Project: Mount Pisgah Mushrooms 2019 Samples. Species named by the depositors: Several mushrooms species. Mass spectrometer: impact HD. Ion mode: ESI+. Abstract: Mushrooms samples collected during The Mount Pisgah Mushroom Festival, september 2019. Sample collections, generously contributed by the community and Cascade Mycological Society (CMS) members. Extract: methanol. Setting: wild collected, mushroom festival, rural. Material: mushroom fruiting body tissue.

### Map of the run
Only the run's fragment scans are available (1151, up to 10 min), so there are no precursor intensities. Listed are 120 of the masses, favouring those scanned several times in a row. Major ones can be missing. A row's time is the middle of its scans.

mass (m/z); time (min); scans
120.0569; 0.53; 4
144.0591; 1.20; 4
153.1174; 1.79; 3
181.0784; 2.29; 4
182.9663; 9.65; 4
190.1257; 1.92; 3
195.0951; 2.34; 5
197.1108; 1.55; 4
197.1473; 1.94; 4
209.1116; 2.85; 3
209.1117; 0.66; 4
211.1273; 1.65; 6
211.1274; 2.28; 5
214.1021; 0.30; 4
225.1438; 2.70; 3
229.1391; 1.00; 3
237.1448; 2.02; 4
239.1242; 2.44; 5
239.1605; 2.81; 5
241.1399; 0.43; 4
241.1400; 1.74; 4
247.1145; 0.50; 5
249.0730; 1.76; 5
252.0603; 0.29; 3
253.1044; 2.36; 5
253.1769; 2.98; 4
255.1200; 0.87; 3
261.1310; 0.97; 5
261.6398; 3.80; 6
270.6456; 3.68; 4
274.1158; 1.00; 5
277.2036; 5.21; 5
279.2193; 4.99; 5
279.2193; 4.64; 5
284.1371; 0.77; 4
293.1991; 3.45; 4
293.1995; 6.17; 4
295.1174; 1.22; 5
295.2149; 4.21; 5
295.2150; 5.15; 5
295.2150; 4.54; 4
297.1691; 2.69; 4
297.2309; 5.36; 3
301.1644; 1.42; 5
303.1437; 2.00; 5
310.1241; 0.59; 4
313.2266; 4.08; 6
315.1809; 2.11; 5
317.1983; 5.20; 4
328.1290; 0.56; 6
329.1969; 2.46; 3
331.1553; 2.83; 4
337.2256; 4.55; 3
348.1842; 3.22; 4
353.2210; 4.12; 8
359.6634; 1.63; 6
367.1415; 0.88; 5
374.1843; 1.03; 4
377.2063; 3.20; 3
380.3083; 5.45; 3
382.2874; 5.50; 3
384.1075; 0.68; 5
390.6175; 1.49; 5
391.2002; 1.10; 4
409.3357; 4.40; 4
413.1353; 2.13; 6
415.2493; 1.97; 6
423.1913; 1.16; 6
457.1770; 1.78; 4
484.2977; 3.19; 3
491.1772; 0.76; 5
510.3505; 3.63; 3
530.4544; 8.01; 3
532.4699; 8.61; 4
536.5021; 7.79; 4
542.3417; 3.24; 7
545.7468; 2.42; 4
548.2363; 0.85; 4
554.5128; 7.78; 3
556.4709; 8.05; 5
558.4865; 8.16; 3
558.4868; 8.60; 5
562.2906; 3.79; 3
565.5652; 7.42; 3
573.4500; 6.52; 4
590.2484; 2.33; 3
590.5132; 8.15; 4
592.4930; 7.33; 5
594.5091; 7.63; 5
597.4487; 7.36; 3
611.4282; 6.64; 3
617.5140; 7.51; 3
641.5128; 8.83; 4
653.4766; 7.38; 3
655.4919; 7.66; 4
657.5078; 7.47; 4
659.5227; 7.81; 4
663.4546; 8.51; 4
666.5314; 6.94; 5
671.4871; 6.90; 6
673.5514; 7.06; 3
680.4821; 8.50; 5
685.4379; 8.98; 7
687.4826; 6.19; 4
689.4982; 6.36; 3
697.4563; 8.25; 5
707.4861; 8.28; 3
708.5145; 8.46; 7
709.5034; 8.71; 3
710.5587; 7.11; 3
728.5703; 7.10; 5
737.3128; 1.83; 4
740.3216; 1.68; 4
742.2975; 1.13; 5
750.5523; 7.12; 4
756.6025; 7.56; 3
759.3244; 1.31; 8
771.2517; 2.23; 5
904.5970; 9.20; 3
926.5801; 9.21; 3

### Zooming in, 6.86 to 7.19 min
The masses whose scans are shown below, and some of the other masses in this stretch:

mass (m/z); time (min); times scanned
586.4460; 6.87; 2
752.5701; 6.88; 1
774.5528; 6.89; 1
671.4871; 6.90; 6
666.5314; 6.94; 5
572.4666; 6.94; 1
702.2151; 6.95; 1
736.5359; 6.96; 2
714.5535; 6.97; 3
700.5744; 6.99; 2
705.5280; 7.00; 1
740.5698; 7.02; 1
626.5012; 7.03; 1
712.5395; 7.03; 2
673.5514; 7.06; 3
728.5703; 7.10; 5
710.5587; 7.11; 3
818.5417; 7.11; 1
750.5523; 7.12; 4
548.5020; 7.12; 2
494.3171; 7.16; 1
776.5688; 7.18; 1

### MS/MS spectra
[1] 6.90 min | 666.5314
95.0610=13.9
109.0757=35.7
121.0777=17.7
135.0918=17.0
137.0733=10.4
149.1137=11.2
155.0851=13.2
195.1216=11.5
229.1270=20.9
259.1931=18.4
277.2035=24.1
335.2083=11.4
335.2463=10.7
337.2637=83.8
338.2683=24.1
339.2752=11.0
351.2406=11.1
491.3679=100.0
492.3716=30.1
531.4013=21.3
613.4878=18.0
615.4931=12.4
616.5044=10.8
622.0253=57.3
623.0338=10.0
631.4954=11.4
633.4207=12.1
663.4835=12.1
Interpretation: Mass differences fit H2O + NH3 to 631.4954. By mass alone: 155.0851 C12H11+, 135.0918 C8H11N2+, 109.0757 C6H9N2+, 95.0610 C5H7N2+. No confident formula. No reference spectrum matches.

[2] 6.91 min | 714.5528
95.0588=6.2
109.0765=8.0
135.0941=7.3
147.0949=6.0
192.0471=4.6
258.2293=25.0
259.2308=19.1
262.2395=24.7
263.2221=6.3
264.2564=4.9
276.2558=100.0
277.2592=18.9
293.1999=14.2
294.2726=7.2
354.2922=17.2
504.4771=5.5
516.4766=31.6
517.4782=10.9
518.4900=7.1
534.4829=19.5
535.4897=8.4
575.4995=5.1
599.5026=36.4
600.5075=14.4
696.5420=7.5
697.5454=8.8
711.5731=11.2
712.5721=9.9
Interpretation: Ion formula probably C40H76NO9+.

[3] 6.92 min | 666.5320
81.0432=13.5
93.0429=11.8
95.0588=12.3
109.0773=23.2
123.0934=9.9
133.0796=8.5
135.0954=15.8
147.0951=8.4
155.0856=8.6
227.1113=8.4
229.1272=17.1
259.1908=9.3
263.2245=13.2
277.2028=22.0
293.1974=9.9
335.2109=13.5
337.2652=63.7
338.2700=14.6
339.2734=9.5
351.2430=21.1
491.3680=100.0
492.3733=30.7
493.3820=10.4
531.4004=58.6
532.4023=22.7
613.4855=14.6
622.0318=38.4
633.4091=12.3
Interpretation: By mass alone: 155.0856 C12H11+. No confident formula. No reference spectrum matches.

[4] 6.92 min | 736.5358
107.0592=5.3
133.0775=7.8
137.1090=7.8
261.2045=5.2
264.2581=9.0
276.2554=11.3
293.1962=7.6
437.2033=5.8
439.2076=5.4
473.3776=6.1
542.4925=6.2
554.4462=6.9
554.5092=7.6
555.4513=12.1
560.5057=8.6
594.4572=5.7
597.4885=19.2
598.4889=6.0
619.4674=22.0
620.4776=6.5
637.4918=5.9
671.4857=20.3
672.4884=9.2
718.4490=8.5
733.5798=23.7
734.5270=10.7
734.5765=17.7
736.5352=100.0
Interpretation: Ion formula probably C40H75NNaO9+. This ion alone may not settle the call.

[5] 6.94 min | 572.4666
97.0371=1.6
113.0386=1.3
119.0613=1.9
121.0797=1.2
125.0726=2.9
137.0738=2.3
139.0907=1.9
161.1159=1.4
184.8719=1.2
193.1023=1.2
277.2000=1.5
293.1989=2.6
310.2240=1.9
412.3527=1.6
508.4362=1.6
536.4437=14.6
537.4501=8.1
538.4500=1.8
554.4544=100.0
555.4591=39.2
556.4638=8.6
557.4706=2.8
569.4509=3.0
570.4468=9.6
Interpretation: Mass differences fit H2O to 554.4544, 2 H2O to 536.4437. Candidate ion formulas, none certain: C34H63NNaO4+, score 0.13. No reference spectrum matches.

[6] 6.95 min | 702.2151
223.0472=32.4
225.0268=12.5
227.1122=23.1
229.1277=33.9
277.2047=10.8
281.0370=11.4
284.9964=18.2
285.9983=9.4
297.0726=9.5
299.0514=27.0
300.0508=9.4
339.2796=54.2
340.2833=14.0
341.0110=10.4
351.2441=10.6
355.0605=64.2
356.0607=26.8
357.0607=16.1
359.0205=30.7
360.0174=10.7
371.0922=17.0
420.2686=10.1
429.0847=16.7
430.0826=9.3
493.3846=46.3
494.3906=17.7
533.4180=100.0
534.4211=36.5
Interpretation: No confident formula. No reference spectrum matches.

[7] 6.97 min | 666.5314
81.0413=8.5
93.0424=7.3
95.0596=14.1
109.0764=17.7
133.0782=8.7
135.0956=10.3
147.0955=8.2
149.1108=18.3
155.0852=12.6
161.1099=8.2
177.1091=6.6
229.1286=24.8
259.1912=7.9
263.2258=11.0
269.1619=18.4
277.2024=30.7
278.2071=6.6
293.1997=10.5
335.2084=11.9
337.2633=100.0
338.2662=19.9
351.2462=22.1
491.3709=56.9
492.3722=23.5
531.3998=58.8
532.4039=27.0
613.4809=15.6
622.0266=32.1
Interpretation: By mass alone: 155.0852 C12H11+, 109.0764 C6H9N2+, 95.0596 C5H7N2+. No confident formula. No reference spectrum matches.

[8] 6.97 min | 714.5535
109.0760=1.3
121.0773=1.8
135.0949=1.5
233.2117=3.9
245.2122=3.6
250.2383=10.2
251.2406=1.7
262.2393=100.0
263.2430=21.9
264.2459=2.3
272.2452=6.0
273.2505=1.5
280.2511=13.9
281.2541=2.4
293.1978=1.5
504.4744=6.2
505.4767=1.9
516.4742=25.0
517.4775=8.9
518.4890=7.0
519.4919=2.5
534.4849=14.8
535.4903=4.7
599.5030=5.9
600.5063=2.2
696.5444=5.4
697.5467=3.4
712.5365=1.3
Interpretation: Ion formula probably C40H76NO9+.

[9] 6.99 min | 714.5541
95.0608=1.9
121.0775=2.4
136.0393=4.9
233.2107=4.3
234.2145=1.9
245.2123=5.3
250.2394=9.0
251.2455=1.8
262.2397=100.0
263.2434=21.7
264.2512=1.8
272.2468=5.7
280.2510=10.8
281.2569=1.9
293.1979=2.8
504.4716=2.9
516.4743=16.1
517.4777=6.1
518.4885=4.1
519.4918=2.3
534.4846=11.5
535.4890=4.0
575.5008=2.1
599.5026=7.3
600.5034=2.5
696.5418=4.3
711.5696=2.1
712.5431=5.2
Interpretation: Ion formula probably C40H76NO9+.

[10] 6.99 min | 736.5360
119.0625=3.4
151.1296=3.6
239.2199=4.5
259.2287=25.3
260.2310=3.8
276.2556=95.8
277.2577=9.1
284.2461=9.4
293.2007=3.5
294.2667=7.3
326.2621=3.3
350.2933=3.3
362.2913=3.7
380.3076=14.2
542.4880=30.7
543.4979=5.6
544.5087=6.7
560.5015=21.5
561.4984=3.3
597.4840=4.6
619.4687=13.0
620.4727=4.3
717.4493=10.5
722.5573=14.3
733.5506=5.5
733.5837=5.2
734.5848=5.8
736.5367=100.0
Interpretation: Ion formula probably C40H75NNaO9+. This ion alone may not settle the call.

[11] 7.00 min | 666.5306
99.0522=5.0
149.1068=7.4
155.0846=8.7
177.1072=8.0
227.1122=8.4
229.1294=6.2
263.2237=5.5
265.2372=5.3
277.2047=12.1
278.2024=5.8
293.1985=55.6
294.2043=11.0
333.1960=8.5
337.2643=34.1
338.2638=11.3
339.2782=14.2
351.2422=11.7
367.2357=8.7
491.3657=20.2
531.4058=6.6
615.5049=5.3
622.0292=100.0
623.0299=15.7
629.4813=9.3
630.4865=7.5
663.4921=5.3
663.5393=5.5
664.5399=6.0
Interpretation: By mass alone: 155.0846 C12H11+, 149.1068 C9H13N2+. No confident formula. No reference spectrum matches.

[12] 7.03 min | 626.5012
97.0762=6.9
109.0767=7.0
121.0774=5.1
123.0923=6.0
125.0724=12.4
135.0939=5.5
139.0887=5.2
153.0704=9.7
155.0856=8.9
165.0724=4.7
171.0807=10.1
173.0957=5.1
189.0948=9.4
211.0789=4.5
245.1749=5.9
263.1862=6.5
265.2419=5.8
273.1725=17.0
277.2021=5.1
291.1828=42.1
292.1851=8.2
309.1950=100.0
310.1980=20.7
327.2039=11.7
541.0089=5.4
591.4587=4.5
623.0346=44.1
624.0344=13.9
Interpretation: By mass alone: 155.0856 C12H11+, 123.0923 C7H11N2+, 109.0767 C6H9N2+, 97.0762 C5H9N2+. No confident formula. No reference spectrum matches.

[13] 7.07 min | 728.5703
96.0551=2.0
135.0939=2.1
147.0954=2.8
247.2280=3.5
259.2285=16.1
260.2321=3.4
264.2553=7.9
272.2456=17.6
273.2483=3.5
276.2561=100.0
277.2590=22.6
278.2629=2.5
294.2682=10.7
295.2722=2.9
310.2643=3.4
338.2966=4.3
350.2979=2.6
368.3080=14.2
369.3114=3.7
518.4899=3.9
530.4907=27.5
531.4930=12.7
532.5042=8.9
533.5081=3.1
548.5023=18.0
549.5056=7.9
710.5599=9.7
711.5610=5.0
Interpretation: Ion formula probably C41H78NO9+. This scan alone may not settle the call. Some main peaks are unassigned, so the spectrum may be mixed.

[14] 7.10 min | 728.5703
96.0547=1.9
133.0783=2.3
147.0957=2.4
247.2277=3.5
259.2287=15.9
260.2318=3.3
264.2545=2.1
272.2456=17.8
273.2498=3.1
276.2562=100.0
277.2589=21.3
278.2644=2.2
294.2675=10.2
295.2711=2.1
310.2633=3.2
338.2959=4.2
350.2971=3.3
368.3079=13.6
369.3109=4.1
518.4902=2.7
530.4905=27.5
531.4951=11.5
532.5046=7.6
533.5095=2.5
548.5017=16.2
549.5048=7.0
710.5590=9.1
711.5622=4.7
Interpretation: Ion formula probably C41H78NO9+. This scan alone may not settle the call. Some main peaks are unassigned, so the spectrum may be mixed.

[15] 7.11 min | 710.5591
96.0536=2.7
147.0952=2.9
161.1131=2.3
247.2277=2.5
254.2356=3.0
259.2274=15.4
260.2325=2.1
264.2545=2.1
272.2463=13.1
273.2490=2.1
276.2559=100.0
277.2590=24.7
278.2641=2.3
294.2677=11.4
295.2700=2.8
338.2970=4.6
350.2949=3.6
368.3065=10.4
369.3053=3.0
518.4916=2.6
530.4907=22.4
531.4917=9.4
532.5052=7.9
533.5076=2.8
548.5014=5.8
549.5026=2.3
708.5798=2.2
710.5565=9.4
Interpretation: Ion formula probably C41H76NO8+. This scan alone may not settle the call.

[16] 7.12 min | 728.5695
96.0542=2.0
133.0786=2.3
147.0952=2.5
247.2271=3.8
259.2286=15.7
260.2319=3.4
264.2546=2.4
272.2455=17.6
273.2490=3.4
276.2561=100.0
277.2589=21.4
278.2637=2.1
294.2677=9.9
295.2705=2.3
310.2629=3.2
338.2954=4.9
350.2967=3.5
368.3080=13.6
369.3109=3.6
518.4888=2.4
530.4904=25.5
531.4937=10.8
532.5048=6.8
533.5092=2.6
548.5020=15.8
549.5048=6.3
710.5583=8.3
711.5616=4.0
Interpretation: Ion formula probably C41H78NO9+. This scan alone may not settle the call.

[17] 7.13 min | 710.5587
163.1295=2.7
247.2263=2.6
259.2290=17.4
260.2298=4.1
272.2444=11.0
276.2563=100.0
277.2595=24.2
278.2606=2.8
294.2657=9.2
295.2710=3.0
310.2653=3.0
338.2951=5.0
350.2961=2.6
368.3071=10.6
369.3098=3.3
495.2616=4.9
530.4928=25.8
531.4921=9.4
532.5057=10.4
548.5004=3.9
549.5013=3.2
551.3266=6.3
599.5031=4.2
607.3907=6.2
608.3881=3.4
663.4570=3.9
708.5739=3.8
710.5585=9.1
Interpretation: Ion formula probably C41H76NO8+. This scan alone may not settle the call. Some main peaks are unassigned, so the spectrum may be mixed.

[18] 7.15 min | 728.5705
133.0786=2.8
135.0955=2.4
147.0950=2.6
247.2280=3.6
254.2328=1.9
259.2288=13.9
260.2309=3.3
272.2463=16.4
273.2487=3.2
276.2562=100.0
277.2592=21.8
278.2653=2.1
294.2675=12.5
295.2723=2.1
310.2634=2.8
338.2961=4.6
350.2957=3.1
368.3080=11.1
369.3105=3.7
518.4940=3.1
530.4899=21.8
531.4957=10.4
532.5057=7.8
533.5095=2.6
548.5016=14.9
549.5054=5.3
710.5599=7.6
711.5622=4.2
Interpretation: Ion formula probably C41H78NO9+. This scan alone may not settle the call. Some main peaks are unassigned, so the spectrum may be mixed.

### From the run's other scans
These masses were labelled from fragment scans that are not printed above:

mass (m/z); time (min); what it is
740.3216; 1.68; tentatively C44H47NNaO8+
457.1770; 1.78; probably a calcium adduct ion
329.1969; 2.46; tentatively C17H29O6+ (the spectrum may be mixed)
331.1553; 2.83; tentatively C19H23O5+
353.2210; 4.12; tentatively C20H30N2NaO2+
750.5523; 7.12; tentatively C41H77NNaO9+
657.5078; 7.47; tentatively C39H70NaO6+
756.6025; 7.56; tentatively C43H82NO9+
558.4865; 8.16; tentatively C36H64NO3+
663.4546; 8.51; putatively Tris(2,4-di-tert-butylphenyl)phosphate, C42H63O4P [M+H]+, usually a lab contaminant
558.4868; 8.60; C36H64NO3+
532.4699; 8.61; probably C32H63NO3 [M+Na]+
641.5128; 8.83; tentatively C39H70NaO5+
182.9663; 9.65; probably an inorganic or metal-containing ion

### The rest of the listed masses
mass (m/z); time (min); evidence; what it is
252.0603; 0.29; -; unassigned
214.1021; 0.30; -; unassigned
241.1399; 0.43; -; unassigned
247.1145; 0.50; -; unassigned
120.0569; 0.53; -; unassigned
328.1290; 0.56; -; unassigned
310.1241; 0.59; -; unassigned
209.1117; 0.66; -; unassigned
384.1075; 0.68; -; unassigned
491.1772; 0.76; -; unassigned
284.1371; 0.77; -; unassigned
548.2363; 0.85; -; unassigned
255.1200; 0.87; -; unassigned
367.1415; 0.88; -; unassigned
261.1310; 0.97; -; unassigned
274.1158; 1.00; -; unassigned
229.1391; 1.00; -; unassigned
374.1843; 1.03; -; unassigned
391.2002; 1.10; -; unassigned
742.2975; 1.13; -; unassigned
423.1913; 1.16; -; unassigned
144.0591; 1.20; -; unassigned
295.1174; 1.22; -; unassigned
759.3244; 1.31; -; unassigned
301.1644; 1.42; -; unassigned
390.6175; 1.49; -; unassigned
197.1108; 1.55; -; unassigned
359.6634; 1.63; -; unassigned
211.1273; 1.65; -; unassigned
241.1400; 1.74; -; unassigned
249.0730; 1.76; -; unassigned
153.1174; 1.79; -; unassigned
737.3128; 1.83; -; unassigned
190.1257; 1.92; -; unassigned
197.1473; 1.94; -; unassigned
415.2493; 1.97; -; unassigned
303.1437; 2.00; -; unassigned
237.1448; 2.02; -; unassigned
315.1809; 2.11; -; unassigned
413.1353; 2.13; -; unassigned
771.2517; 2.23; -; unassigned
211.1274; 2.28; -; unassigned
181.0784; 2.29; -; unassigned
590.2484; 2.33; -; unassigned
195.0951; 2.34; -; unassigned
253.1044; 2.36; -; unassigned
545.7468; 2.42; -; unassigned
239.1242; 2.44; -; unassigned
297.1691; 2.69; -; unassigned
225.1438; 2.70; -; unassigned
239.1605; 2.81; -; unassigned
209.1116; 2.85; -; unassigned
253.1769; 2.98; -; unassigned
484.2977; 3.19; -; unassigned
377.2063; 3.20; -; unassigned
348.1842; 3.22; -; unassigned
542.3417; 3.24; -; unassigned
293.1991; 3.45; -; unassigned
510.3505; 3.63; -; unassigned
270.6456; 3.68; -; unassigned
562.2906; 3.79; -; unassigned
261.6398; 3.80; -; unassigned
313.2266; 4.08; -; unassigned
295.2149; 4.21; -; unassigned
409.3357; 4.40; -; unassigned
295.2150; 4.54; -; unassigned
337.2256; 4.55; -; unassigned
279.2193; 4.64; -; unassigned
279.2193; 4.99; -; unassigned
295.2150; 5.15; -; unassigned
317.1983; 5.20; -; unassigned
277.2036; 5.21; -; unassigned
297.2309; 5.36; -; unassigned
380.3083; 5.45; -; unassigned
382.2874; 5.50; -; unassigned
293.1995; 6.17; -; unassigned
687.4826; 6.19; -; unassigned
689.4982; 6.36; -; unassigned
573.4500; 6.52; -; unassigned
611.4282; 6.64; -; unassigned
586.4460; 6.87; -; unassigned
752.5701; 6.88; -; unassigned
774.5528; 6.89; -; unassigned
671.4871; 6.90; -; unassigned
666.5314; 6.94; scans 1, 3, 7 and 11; unassigned
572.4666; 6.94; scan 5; unassigned
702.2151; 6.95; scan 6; unassigned
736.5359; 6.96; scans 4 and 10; tentatively C40H75NNaO9+
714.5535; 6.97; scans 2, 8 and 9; tentatively C40H76NO9+
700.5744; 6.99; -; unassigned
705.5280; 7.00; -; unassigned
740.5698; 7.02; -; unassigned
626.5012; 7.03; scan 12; unassigned
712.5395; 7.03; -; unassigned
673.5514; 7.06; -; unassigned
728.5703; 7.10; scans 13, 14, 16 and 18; tentatively C41H78NO9+ (the spectrum may be mixed)
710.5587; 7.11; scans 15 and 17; tentatively C41H76NO8+
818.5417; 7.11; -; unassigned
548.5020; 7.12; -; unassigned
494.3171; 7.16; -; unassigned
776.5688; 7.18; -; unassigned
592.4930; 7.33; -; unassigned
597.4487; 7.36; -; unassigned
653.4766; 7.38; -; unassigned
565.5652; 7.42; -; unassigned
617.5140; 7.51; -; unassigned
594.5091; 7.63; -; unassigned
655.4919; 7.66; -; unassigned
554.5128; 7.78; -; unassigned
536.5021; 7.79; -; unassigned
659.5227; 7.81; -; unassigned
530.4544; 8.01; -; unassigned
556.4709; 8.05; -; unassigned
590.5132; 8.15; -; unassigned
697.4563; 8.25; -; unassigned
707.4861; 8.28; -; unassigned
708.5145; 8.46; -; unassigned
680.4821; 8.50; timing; probably [M+NH4]+ of the molecule that gives 663.4546 (putatively Tris(2,4-di-tert-butylphenyl)phosphate), usually a lab contaminant
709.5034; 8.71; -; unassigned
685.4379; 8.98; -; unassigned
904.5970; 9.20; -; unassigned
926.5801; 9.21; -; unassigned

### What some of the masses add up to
- At 8.51 min, 2 masses probably come from one molecule, putatively Tris(2,4-di-tert-butylphenyl)phosphate (C42H63O4P), usually a lab contaminant: 663.4546 [M+H]+ and 680.4821 [M+NH4]+.